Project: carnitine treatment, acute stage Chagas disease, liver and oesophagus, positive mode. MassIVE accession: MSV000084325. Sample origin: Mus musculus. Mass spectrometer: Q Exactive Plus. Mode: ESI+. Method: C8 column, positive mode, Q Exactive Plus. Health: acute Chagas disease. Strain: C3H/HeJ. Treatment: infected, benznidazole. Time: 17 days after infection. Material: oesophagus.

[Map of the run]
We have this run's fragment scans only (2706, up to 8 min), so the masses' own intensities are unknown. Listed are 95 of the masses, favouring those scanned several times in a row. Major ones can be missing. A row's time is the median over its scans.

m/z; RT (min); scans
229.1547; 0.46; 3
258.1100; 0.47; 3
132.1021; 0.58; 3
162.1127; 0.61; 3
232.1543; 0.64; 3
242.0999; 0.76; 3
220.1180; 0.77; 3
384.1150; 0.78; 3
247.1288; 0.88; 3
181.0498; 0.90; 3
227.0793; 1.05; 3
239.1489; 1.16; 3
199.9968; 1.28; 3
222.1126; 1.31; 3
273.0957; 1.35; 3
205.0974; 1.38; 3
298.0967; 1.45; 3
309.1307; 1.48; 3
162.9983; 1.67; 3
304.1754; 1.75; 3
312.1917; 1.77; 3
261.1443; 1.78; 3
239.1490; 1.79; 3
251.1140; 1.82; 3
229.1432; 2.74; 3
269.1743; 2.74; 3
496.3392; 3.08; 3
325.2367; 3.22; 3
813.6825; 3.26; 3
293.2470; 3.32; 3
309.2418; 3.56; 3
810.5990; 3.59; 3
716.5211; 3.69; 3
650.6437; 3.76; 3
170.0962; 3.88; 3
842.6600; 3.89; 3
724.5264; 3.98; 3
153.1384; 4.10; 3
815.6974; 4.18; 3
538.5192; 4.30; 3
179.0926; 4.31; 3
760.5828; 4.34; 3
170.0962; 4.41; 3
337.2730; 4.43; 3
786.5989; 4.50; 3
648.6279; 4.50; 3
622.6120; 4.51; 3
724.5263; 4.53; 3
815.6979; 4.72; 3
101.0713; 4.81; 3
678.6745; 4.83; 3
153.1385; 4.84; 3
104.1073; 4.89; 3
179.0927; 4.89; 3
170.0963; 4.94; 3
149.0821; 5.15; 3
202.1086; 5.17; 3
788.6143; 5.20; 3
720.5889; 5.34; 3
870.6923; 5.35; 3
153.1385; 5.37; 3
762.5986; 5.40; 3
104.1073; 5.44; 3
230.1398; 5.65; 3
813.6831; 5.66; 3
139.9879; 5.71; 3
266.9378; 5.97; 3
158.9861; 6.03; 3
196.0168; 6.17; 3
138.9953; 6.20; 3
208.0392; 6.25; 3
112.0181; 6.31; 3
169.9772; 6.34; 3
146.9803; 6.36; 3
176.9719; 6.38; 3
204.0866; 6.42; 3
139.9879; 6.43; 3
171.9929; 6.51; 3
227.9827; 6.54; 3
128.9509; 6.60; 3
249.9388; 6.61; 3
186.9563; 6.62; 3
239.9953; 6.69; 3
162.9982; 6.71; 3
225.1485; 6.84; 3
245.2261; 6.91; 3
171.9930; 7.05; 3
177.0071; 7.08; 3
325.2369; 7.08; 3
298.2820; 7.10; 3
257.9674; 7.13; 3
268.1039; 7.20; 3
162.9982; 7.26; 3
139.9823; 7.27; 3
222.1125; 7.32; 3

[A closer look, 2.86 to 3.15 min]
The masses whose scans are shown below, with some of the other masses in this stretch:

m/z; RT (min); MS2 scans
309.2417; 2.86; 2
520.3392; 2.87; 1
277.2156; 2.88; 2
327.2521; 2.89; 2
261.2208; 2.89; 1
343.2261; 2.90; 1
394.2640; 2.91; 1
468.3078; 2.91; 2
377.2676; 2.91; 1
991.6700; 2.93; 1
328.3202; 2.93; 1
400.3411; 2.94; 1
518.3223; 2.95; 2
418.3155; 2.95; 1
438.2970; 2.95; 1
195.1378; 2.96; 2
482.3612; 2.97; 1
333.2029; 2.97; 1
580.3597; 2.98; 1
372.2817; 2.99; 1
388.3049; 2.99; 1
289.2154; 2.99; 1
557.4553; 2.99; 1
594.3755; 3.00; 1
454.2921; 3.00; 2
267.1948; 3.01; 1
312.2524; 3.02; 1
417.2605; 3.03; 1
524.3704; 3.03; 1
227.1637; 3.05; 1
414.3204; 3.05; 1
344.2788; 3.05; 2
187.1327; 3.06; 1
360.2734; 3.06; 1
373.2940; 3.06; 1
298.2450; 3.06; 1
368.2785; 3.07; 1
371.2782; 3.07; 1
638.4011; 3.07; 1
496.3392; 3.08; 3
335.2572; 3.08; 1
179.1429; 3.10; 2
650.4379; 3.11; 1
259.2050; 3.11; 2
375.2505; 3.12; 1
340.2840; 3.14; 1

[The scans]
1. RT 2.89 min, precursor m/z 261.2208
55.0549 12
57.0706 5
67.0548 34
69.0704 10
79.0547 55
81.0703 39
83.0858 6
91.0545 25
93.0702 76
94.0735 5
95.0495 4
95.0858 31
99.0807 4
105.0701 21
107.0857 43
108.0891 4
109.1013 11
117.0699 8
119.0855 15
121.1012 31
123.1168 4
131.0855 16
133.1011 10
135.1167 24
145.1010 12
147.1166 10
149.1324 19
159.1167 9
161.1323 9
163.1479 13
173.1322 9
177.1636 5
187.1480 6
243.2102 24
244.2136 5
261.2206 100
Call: Composition C18H29O+; not identified further. Confidence 1.00.
Peak formulas, by exact mass:
55.0549: C4H7+
57.0706: C4H9+
67.0548: C5H7+
69.0704: C5H9+
79.0547: C6H7+
81.0703: C6H9+
83.0858: C6H11+
91.0545: C7H7+
93.0702: C7H9+
95.0495: C6H7O+
95.0858: C7H11+
99.0807: C6H11O+
105.0701: C8H9+
107.0857: C8H11+
109.1013: C8H13+
117.0699: C9H9+
119.0855: C9H11+
121.1012: C9H13+
123.1168: C9H15+
131.0855: C10H11+
133.1011: C10H13+
135.1167: C10H15+
145.1010: C11H13+
147.1166: C11H15+
149.1324: C11H17+
159.1167: C12H15+
161.1323: C12H17+
163.1479: C12H19+
173.1322: C13H17+
177.1636: C13H21+
187.1480: C14H19+
261.2206: precursor

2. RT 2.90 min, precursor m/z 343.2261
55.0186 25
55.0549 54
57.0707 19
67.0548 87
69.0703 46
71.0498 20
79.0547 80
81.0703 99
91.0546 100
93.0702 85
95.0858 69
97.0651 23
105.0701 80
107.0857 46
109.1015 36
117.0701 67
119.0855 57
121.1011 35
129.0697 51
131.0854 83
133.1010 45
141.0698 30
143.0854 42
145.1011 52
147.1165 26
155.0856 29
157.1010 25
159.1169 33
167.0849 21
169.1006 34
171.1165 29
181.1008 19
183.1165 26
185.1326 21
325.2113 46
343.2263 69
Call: Composition C22H31O3+; not identified further. Confidence 1.00.
Peak formulas, by exact mass:
55.0186: C3H3O+
55.0549: C4H7+
57.0707: C4H9+
67.0548: C5H7+
69.0703: C5H9+
71.0498: C4H7O+
79.0547: C6H7+
81.0703: C6H9+
91.0546: C7H7+
93.0702: C7H9+
95.0858: C7H11+
97.0651: C6H9O+
105.0701: C8H9+
107.0857: C8H11+
109.1015: C8H13+
117.0701: C9H9+
119.0855: C9H11+
121.1011: C9H13+
129.0697: C10H9+
131.0854: C10H11+
133.1010: C10H13+
141.0698: C11H9+
143.0854: C11H11+
145.1011: C11H13+
147.1165: C11H15+
155.0856: C12H11+
157.1010: C12H13+
159.1169: C12H15+
167.0849: C13H11+
169.1006: C13H13+
171.1165: C13H15+
181.1008: C14H13+
183.1165: C14H15+
185.1326: C14H17+
343.2263: precursor

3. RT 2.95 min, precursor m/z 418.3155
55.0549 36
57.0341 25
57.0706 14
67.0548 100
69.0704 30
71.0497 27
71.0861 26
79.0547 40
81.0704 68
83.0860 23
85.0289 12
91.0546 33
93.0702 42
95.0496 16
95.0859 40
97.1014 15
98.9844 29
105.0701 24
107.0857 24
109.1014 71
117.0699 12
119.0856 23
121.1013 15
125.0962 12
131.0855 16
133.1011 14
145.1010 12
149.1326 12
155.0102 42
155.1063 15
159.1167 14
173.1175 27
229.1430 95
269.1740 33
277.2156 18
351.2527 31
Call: Ion C22H44NO6+, likely [M+NH4]+ of C22H40O6; structure open. Confidence 0.75.
Peak formulas, by exact mass:
55.0549: C4H7+
57.0341: C3H5O+
57.0706: C4H9+
67.0548: C5H7+
69.0704: C5H9+
71.0497: C4H7O+
71.0861: C5H11+
79.0547: C6H7+
81.0704: C6H9+
83.0860: C6H11+
85.0289: C4H5O2+
91.0546: C7H7+
93.0702: C7H9+
95.0496: C6H7O+
95.0859: C7H11+
97.1014: C7H13+
105.0701: C8H9+
107.0857: C8H11+
109.1014: C8H13+
117.0699: C9H9+
119.0856: C9H11+
121.1013: C9H13+
125.0962: C8H13O+
131.0855: C10H11+
133.1011: C10H13+
145.1010: C11H13+
149.1326: C11H17+
155.1063: C9H15O2+
159.1167: C12H15+
173.1175: C9H17O3+
229.1430: C12H21O4+
351.2527: C21H35O4+

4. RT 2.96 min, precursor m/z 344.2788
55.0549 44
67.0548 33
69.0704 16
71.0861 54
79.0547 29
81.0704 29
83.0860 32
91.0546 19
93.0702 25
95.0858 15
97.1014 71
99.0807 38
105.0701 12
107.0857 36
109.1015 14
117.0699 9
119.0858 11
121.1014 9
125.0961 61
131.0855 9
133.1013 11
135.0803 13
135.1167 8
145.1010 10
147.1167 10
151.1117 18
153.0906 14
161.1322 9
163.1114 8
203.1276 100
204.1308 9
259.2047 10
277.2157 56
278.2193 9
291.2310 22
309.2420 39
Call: Composition C19H38NO4+; not identified further. Confidence 0.97.
Peak formulas, by exact mass:
55.0549: C4H7+
67.0548: C5H7+
69.0704: C5H9+
71.0861: C5H11+
79.0547: C6H7+
81.0704: C6H9+
83.0860: C6H11+
91.0546: C7H7+
93.0702: C7H9+
95.0858: C7H11+
97.1014: C7H13+
99.0807: C6H11O+
105.0701: C8H9+
107.0857: C8H11+
109.1015: C8H13+
117.0699: C9H9+
119.0858: C9H11+
121.1014: C9H13+
125.0961: C8H13O+
131.0855: C10H11+
133.1013: C10H13+
135.0803: C9H11O+
135.1167: C10H15+
145.1010: C11H13+
147.1167: C11H15+
151.1117: C10H15O+
153.0906: C9H13O2+
161.1322: C12H17+
163.1114: C11H15O+
203.1276: C10H19O4+
277.2157: C18H29O2+
309.2420: C19H33O3+

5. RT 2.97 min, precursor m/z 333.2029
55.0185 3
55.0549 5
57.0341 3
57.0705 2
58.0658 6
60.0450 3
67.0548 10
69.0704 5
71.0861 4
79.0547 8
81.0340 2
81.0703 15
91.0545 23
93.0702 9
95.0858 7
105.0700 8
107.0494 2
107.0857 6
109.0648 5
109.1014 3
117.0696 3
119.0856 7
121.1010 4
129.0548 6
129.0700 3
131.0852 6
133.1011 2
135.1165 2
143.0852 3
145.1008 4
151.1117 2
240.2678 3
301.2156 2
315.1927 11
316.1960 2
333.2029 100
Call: Ion C18H30NaO4+, likely [M+Na]+ of C18H30O4; structure open. Confidence 0.95.
Peak formulas, by exact mass:
55.0185: C3H3O+
55.0549: C4H7+
57.0341: C3H5O+
57.0705: C4H9+
67.0548: C5H7+
69.0704: C5H9+
71.0861: C5H11+
79.0547: C6H7+
81.0340: C5H5O+
81.0703: C6H9+
91.0545: C7H7+
93.0702: C7H9+
95.0858: C7H11+
105.0700: C8H9+
107.0494: C7H7O+
107.0857: C8H11+
109.0648: C7H9O+
109.1014: C8H13+
117.0696: C9H9+
119.0856: C9H11+
121.1010: C9H13+
129.0548: C6H9O3+
129.0700: C10H9+
131.0852: C10H11+
133.1011: C10H13+
135.1165: C10H15+
143.0852: C11H11+
145.1008: C11H13+
151.1117: C10H15O+
315.1927: C18H28NaO3+
333.2029: precursor

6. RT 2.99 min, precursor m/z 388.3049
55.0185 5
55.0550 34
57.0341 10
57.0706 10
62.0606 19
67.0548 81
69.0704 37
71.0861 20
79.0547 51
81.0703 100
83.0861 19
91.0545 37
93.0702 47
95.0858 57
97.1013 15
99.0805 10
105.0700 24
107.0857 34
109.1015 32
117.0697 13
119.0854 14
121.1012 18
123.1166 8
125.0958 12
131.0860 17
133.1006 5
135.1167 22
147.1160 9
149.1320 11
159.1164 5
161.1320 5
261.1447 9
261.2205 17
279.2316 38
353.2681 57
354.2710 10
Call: Composition C21H42NO5+; not identified further. Confidence 1.00.
Peak formulas, by exact mass:
55.0185: C3H3O+
55.0550: C4H7+
57.0341: C3H5O+
57.0706: C4H9+
67.0548: C5H7+
69.0704: C5H9+
71.0861: C5H11+
79.0547: C6H7+
81.0703: C6H9+
83.0861: C6H11+
91.0545: C7H7+
93.0702: C7H9+
95.0858: C7H11+
97.1013: C7H13+
99.0805: C6H11O+
105.0700: C8H9+
107.0857: C8H11+
109.1015: C8H13+
117.0697: C9H9+
119.0854: C9H11+
121.1012: C9H13+
123.1166: C9H15+
125.0958: C8H13O+
131.0860: C10H11+
133.1006: C10H13+
135.1167: C10H15+
149.1320: C11H17+
159.1164: C12H15+
161.1320: C12H17+
279.2316: C18H31O2+
353.2681: C21H37O4+

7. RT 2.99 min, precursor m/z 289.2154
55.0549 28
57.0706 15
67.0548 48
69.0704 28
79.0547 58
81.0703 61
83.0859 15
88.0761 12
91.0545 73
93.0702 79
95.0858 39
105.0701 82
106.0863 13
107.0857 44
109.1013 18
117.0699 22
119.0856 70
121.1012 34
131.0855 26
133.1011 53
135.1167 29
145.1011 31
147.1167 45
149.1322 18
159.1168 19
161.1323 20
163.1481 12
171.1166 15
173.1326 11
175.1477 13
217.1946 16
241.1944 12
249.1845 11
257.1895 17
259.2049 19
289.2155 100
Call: Composition C19H29O2+; not identified further. Confidence 1.00.
Peak formulas, by exact mass:
55.0549: C4H7+
57.0706: C4H9+
67.0548: C5H7+
69.0704: C5H9+
79.0547: C6H7+
81.0703: C6H9+
83.0859: C6H11+
91.0545: C7H7+
93.0702: C7H9+
95.0858: C7H11+
105.0701: C8H9+
107.0857: C8H11+
109.1013: C8H13+
117.0699: C9H9+
119.0856: C9H11+
121.1012: C9H13+
131.0855: C10H11+
133.1011: C10H13+
135.1167: C10H15+
145.1011: C11H13+
147.1167: C11H15+
149.1322: C11H17+
159.1168: C12H15+
161.1323: C12H17+
163.1481: C12H19+
171.1166: C13H15+
173.1326: C13H17+
175.1477: C13H19+
217.1946: C16H25+
249.1845: C16H25O2+
257.1895: C18H25O+
289.2155: precursor

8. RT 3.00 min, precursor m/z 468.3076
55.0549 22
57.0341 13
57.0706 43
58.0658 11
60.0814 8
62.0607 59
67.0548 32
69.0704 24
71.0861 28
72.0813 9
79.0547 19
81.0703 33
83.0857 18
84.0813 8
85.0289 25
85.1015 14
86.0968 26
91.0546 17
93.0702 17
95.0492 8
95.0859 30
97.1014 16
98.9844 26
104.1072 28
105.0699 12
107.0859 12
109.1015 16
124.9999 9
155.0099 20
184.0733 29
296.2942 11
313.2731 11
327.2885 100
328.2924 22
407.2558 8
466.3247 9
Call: Composition C22H47NO7P+; not identified further. Confidence 1.00. Class: Glycerophospholipids.
Peak formulas, by exact mass:
55.0549: C4H7+
57.0341: C3H5O+
57.0706: C4H9+
58.0658: C3H8N+
60.0814: C3H10N+
62.0607: C2H8NO+
67.0548: C5H7+
69.0704: C5H9+
71.0861: C5H11+
72.0813: C4H10N+
79.0547: C6H7+
81.0703: C6H9+
83.0857: C6H11+
84.0813: C5H10N+
85.0289: C4H5O2+
85.1015: C6H13+
86.0968: C5H12N+
91.0546: C7H7+
93.0702: C7H9+
95.0492: C6H7O+
95.0859: C7H11+
97.1014: C7H13+
98.9844: H4O4P+
104.1072: C5H14NO+
105.0699: C8H9+
107.0859: C8H11+
109.1015: C8H13+
124.9999: C2H6O4P+
155.0099: C3H8O5P+
184.0733: C5H15NO4P+
296.2942: C19H38NO+
313.2731: C19H37O3+
407.2558: C20H40O6P+

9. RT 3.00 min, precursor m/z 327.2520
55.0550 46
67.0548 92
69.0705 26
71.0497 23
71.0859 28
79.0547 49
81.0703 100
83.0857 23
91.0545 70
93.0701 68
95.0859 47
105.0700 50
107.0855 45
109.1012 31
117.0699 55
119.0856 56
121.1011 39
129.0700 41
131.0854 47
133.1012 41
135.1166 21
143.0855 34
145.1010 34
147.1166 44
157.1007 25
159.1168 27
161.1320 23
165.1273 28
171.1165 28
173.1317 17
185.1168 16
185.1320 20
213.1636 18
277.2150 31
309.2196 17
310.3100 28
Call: Ion C19H35O4+, likely [M+H]+ of C19H34O4; structure open. Confidence 0.78.
Peak formulas, by exact mass:
55.0550: C4H7+
67.0548: C5H7+
69.0705: C5H9+
71.0497: C4H7O+
71.0859: C5H11+
79.0547: C6H7+
81.0703: C6H9+
83.0857: C6H11+
91.0545: C7H7+
93.0701: C7H9+
95.0859: C7H11+
105.0700: C8H9+
107.0855: C8H11+
109.1012: C8H13+
117.0699: C9H9+
119.0856: C9H11+
121.1011: C9H13+
129.0700: C10H9+
131.0854: C10H11+
133.1012: C10H13+
135.1166: C10H15+
143.0855: C11H11+
145.1010: C11H13+
147.1166: C11H15+
157.1007: C12H13+
159.1168: C12H15+
161.1320: C12H17+
165.1273: C11H17O+
171.1165: C13H15+
185.1168: C10H17O3+
213.1636: C16H21+

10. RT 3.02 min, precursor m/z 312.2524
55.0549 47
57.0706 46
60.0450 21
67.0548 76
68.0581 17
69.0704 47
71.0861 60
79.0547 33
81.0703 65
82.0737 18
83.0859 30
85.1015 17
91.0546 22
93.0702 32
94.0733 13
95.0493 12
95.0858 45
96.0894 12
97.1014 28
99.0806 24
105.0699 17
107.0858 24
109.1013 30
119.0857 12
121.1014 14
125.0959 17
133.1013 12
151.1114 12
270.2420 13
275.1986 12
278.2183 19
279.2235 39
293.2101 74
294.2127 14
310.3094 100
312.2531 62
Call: Composition C18H34NO3+; not identified further. Confidence 1.00.
Peak formulas, by exact mass:
55.0549: C4H7+
57.0706: C4H9+
67.0548: C5H7+
69.0704: C5H9+
71.0861: C5H11+
79.0547: C6H7+
81.0703: C6H9+
83.0859: C6H11+
85.1015: C6H13+
91.0546: C7H7+
93.0702: C7H9+
95.0493: C6H7O+
95.0858: C7H11+
97.1014: C7H13+
99.0806: C6H11O+
105.0699: C8H9+
107.0858: C8H11+
109.1013: C8H13+
119.0857: C9H11+
121.1014: C9H13+
125.0959: C8H13O+
133.1013: C10H13+
151.1114: C10H15O+
312.2531: precursor

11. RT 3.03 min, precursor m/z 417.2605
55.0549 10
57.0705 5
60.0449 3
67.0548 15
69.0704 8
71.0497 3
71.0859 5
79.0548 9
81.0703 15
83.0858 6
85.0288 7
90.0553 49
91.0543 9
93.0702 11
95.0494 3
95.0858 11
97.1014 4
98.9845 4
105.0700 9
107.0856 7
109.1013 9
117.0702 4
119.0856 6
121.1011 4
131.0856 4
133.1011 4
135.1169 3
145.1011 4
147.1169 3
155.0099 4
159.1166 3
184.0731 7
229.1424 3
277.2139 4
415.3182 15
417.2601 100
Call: Tentative composition C23H38NaO5+. Confidence 0.66.
Peak formulas, by exact mass:
55.0549: C4H7+
57.0705: C4H9+
67.0548: C5H7+
69.0704: C5H9+
71.0497: C4H7O+
71.0859: C5H11+
79.0548: C6H7+
81.0703: C6H9+
83.0858: C6H11+
85.0288: C4H5O2+
91.0543: C7H7+
93.0702: C7H9+
95.0494: C6H7O+
95.0858: C7H11+
97.1014: C7H13+
105.0700: C8H9+
107.0856: C8H11+
109.1013: C8H13+
117.0702: C9H9+
119.0856: C9H11+
121.1011: C9H13+
131.0856: C10H11+
133.1011: C10H13+
135.1169: C10H15+
145.1011: C11H13+
147.1169: C11H15+
159.1166: C12H15+
229.1424: C10H22NaO4+
277.2139: C16H30NaO2+
417.2601: precursor

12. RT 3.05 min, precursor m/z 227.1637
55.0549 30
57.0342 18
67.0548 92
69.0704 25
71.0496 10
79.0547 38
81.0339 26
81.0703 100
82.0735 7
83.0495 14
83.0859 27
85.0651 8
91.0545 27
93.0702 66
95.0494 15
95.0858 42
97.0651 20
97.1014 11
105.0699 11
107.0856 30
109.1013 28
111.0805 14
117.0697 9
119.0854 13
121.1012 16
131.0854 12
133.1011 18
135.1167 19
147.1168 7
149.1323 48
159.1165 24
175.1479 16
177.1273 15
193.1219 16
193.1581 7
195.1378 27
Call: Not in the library, but it fragments like FA 18:3;O offset by -68.0626 = -C5H8. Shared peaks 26, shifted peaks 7. Formula C13H22O3, [M+H]+. The scaffold is a hypothesis.
Peak formulas, by exact mass:
55.0549: C4H7+
57.0342: C3H5O+
67.0548: C5H7+
69.0704: C5H9+
71.0496: C4H7O+
79.0547: C6H7+
81.0339: C5H5O+
81.0703: C6H9+
83.0495: C5H7O+
83.0859: C6H11+
85.0651: C5H9O+
91.0545: C7H7+
93.0702: C7H9+
95.0494: C6H7O+
95.0858: C7H11+
97.0651: C6H9O+
97.1014: C7H13+
105.0699: C8H9+
107.0856: C8H11+
109.1013: C8H13+
111.0805: C7H11O+
117.0697: C9H9+
119.0854: C9H11+
121.1012: C9H13+
131.0854: C10H11+
133.1011: C10H13+
135.1167: C10H15+
147.1168: C11H15+
149.1323: C11H17+
159.1165: C12H15+

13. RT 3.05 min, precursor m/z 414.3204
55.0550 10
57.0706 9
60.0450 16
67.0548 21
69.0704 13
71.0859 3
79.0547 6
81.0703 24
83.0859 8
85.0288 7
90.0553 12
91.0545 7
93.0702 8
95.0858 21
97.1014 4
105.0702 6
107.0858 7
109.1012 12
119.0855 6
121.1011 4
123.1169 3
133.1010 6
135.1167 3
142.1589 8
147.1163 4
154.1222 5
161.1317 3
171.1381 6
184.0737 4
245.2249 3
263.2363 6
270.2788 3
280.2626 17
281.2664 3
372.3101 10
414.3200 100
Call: Composition C23H44NO5+; not identified further. Confidence 0.96.
Peak formulas, by exact mass:
55.0550: C4H7+
57.0706: C4H9+
60.0450: C2H6NO+
67.0548: C5H7+
69.0704: C5H9+
71.0859: C5H11+
79.0547: C6H7+
81.0703: C6H9+
83.0859: C6H11+
85.0288: C4H5O2+
90.0553: C3H8NO2+
91.0545: C7H7+
93.0702: C7H9+
95.0858: C7H11+
97.1014: C7H13+
105.0702: C8H9+
107.0858: C8H11+
109.1012: C8H13+
119.0855: C9H11+
121.1011: C9H13+
123.1169: C9H15+
133.1010: C10H13+
135.1167: C10H15+
142.1589: C9H20N+
147.1163: C11H15+
154.1222: C9H16NO+
171.1381: C10H19O2+
270.2788: C17H36NO+
372.3101: C21H42NO4+
414.3200: precursor

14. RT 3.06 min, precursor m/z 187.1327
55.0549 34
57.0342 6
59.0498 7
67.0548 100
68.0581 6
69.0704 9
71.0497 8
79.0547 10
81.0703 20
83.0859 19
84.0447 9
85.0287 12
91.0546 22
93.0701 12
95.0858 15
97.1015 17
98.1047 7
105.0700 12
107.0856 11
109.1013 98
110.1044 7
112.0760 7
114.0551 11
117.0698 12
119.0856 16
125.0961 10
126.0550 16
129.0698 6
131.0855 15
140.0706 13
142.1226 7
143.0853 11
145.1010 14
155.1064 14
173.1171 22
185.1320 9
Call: Ion C10H19O3+, likely [M+H]+ of C10H18O3; structure open. Confidence 0.93.
Peak formulas, by exact mass:
55.0549: C4H7+
57.0342: C3H5O+
59.0498: C3H7O+
67.0548: C5H7+
69.0704: C5H9+
71.0497: C4H7O+
79.0547: C6H7+
81.0703: C6H9+
83.0859: C6H11+
85.0287: C4H5O2+
91.0546: C7H7+
93.0701: C7H9+
95.0858: C7H11+
97.1015: C7H13+
105.0700: C8H9+
107.0856: C8H11+
109.1013: C8H13+
117.0698: C9H9+
119.0856: C9H11+
125.0961: C8H13O+
155.1064: C9H15O2+
173.1171: C9H17O3+
Ranked candidates for C10H18O3 [M+H]+:
Methyl 9-oxononanoate, COC(=O)CCCCCCCC=O 0.33
not listed 0.67

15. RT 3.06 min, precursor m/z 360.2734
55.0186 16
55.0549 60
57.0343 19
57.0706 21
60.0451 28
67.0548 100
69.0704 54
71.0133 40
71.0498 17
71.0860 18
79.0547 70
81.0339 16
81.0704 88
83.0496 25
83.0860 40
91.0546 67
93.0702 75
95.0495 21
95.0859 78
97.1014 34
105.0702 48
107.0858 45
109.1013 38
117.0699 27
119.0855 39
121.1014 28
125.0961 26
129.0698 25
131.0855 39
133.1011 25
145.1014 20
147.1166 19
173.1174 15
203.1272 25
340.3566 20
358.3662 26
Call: Composition C19H38NO5+; not identified further. Confidence 1.00.
Peak formulas, by exact mass:
55.0186: C3H3O+
55.0549: C4H7+
57.0343: C3H5O+
57.0706: C4H9+
67.0548: C5H7+
69.0704: C5H9+
71.0133: C3H3O2+
71.0498: C4H7O+
71.0860: C5H11+
79.0547: C6H7+
81.0339: C5H5O+
81.0704: C6H9+
83.0496: C5H7O+
83.0860: C6H11+
91.0546: C7H7+
93.0702: C7H9+
95.0495: C6H7O+
95.0859: C7H11+
97.1014: C7H13+
105.0702: C8H9+
107.0858: C8H11+
109.1013: C8H13+
117.0699: C9H9+
119.0855: C9H11+
121.1014: C9H13+
125.0961: C8H13O+
129.0698: C10H9+
131.0855: C10H11+
133.1011: C10H13+
145.1014: C11H13+
147.1166: C11H15+
173.1174: C9H17O3+

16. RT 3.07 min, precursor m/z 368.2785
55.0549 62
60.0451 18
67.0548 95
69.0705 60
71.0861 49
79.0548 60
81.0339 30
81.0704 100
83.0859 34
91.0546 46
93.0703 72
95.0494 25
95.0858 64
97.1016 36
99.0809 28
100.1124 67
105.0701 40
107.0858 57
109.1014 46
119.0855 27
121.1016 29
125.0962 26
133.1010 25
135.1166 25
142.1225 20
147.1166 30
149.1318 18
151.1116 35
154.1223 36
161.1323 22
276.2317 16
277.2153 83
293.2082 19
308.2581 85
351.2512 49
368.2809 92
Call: Composition C21H38NO4+; not identified further. Confidence 0.99.
Peak formulas, by exact mass:
55.0549: C4H7+
60.0451: C2H6NO+
67.0548: C5H7+
69.0705: C5H9+
71.0861: C5H11+
79.0548: C6H7+
81.0339: C5H5O+
81.0704: C6H9+
83.0859: C6H11+
91.0546: C7H7+
93.0703: C7H9+
95.0494: C6H7O+
95.0858: C7H11+
97.1016: C7H13+
99.0809: C6H11O+
100.1124: C6H14N+
105.0701: C8H9+
107.0858: C8H11+
109.1014: C8H13+
119.0855: C9H11+
121.1016: C9H13+
125.0962: C8H13O+
133.1010: C10H13+
135.1166: C10H15+
142.1225: C8H16NO+
147.1166: C11H15+
149.1318: C11H17+
151.1116: C10H15O+
154.1223: C9H16NO+
161.1323: C12H17+
276.2317: C18H30NO+
308.2581: C19H34NO2+
368.2809: precursor

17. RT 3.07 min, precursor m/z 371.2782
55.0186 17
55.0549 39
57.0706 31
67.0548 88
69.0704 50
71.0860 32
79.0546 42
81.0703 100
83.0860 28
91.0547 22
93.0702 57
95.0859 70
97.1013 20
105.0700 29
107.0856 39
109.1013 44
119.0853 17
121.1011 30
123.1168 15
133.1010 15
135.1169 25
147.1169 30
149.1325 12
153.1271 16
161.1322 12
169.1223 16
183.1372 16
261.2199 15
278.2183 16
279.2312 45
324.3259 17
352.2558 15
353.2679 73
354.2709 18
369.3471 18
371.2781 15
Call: Composition C21H39O5+; not identified further. Confidence 0.99.
Peak formulas, by exact mass:
55.0186: C3H3O+
55.0549: C4H7+
57.0706: C4H9+
67.0548: C5H7+
69.0704: C5H9+
71.0860: C5H11+
79.0546: C6H7+
81.0703: C6H9+
83.0860: C6H11+
91.0547: C7H7+
93.0702: C7H9+
95.0859: C7H11+
97.1013: C7H13+
105.0700: C8H9+
107.0856: C8H11+
109.1013: C8H13+
119.0853: C9H11+
121.1011: C9H13+
123.1168: C9H15+
133.1010: C10H13+
135.1169: C10H15+
147.1169: C11H15+
149.1325: C11H17+
153.1271: C10H17O+
161.1322: C12H17+
169.1223: C10H17O2+
353.2679: C21H37O4+
371.2781: precursor

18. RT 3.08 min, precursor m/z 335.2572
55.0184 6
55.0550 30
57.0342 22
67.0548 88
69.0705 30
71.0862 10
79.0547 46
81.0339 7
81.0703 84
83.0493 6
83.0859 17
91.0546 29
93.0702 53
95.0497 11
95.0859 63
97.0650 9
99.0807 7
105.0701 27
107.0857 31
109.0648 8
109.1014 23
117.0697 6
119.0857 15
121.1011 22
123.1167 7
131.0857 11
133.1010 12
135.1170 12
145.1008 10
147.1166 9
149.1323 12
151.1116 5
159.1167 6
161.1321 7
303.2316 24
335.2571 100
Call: Composition C21H35O3+; not identified further. Confidence 1.00.
Peak formulas, by exact mass:
55.0184: C3H3O+
55.0550: C4H7+
57.0342: C3H5O+
67.0548: C5H7+
69.0705: C5H9+
71.0862: C5H11+
79.0547: C6H7+
81.0339: C5H5O+
81.0703: C6H9+
83.0493: C5H7O+
83.0859: C6H11+
91.0546: C7H7+
93.0702: C7H9+
95.0497: C6H7O+
95.0859: C7H11+
97.0650: C6H9O+
99.0807: C6H11O+
105.0701: C8H9+
107.0857: C8H11+
109.0648: C7H9O+
109.1014: C8H13+
117.0697: C9H9+
119.0857: C9H11+
121.1011: C9H13+
123.1167: C9H15+
131.0857: C10H11+
133.1010: C10H13+
135.1170: C10H15+
145.1008: C11H13+
147.1166: C11H15+
149.1323: C11H17+
151.1116: C10H15O+
159.1167: C12H15+
161.1321: C12H17+
303.2316: C20H31O2+
335.2571: precursor

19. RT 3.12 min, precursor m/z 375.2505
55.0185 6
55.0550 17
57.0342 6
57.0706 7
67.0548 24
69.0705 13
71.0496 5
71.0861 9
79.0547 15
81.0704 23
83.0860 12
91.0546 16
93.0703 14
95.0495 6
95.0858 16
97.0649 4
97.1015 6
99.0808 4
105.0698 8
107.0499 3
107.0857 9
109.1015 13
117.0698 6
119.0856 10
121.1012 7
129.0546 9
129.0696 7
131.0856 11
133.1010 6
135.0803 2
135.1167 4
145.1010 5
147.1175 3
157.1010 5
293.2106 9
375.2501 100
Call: Tentatively the lipid FA 20:3;O2 methyl ester (C21H36O4, [M+Na]+). Confidence 0.51.
Peak formulas, by exact mass:
55.0185: C3H3O+
55.0550: C4H7+
57.0342: C3H5O+
57.0706: C4H9+
67.0548: C5H7+
69.0705: C5H9+
71.0496: C4H7O+
71.0861: C5H11+
79.0547: C6H7+
81.0704: C6H9+
83.0860: C6H11+
91.0546: C7H7+
93.0703: C7H9+
95.0495: C6H7O+
95.0858: C7H11+
97.0649: C6H9O+
97.1015: C7H13+
99.0808: C6H11O+
105.0698: C8H9+
107.0499: C7H7O+
107.0857: C8H11+
109.1015: C8H13+
117.0698: C9H9+
119.0856: C9H11+
121.1012: C9H13+
129.0546: C6H9O3+
129.0696: C10H9+
131.0856: C10H11+
133.1010: C10H13+
135.0803: C9H11O+
135.1167: C10H15+
145.1010: C11H13+
147.1175: C11H15+
157.1010: C12H13+
375.2501: precursor

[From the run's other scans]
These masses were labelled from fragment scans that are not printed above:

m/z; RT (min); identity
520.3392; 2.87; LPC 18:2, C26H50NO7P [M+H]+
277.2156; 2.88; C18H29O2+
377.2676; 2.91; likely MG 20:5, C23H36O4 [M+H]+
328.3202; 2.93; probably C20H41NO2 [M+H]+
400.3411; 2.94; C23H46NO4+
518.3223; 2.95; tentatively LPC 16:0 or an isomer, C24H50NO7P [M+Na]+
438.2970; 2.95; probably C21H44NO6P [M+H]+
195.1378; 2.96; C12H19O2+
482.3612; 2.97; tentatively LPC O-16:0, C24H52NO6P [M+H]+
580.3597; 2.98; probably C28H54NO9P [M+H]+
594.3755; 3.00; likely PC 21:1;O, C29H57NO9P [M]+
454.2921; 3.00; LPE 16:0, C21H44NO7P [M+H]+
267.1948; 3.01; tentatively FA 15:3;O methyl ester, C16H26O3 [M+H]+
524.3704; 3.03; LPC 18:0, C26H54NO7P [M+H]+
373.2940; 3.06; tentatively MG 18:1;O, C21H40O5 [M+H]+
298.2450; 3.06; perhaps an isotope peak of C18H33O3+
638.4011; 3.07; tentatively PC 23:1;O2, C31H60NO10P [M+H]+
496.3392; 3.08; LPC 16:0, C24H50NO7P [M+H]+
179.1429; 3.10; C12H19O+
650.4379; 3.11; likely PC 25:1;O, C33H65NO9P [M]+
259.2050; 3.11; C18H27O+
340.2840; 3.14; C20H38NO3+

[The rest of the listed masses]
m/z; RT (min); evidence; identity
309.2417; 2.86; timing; probably [M+H-H2O]+ of the molecule that gives 327.2521 (C19H34O4)
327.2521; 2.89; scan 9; probably C19H34O4 [M+H]+
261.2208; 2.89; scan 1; C18H29O+
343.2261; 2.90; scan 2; C22H31O3+
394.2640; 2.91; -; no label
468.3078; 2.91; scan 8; C22H47NO7P+
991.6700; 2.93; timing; probably [2M+H]+ of the molecule that gives 518.3223 (tentatively LPC 16:0 or an isomer)
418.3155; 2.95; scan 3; probably C22H40O6 [M+NH4]+
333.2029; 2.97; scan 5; probably C18H30O4 [M+Na]+
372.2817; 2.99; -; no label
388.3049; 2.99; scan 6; C21H42NO5+
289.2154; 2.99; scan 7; C19H29O2+
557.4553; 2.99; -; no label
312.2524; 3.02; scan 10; C18H34NO3+
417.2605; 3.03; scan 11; tentatively C23H38NaO5+
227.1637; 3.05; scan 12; probably C13H22O3 [M+H]+
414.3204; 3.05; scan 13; C23H44NO5+
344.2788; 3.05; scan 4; C19H38NO4+
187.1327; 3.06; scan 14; probably C10H18O3 [M+H]+
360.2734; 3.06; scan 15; C19H38NO5+
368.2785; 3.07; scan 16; C21H38NO4+
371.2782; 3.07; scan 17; C21H39O5+
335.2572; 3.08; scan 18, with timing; probably [M+H-H2O]+ of the molecule that gives 375.2505 (tentatively FA 20:3;O2 methyl ester)
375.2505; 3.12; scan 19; tentatively FA 20:3;O2 methyl ester, C21H36O4 [M+Na]+

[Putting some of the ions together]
- At 2.89 min, 2 masses probably come from one molecule, C19H34O4: 327.2521 [M+H]+ and 309.2417 [M+H-H2O]+.
- At 2.95 min, 2 masses probably come from one molecule, tentatively LPC 16:0 or an isomer (C24H50NO7P): 518.3223 [M+Na]+ and 991.6700 [2M+H]+.
- At 3.12 min, 2 masses probably come from one molecule, tentatively FA 20:3;O2 methyl ester (C21H36O4): 375.2505 [M+Na]+ and 335.2572 [M+H-H2O]+.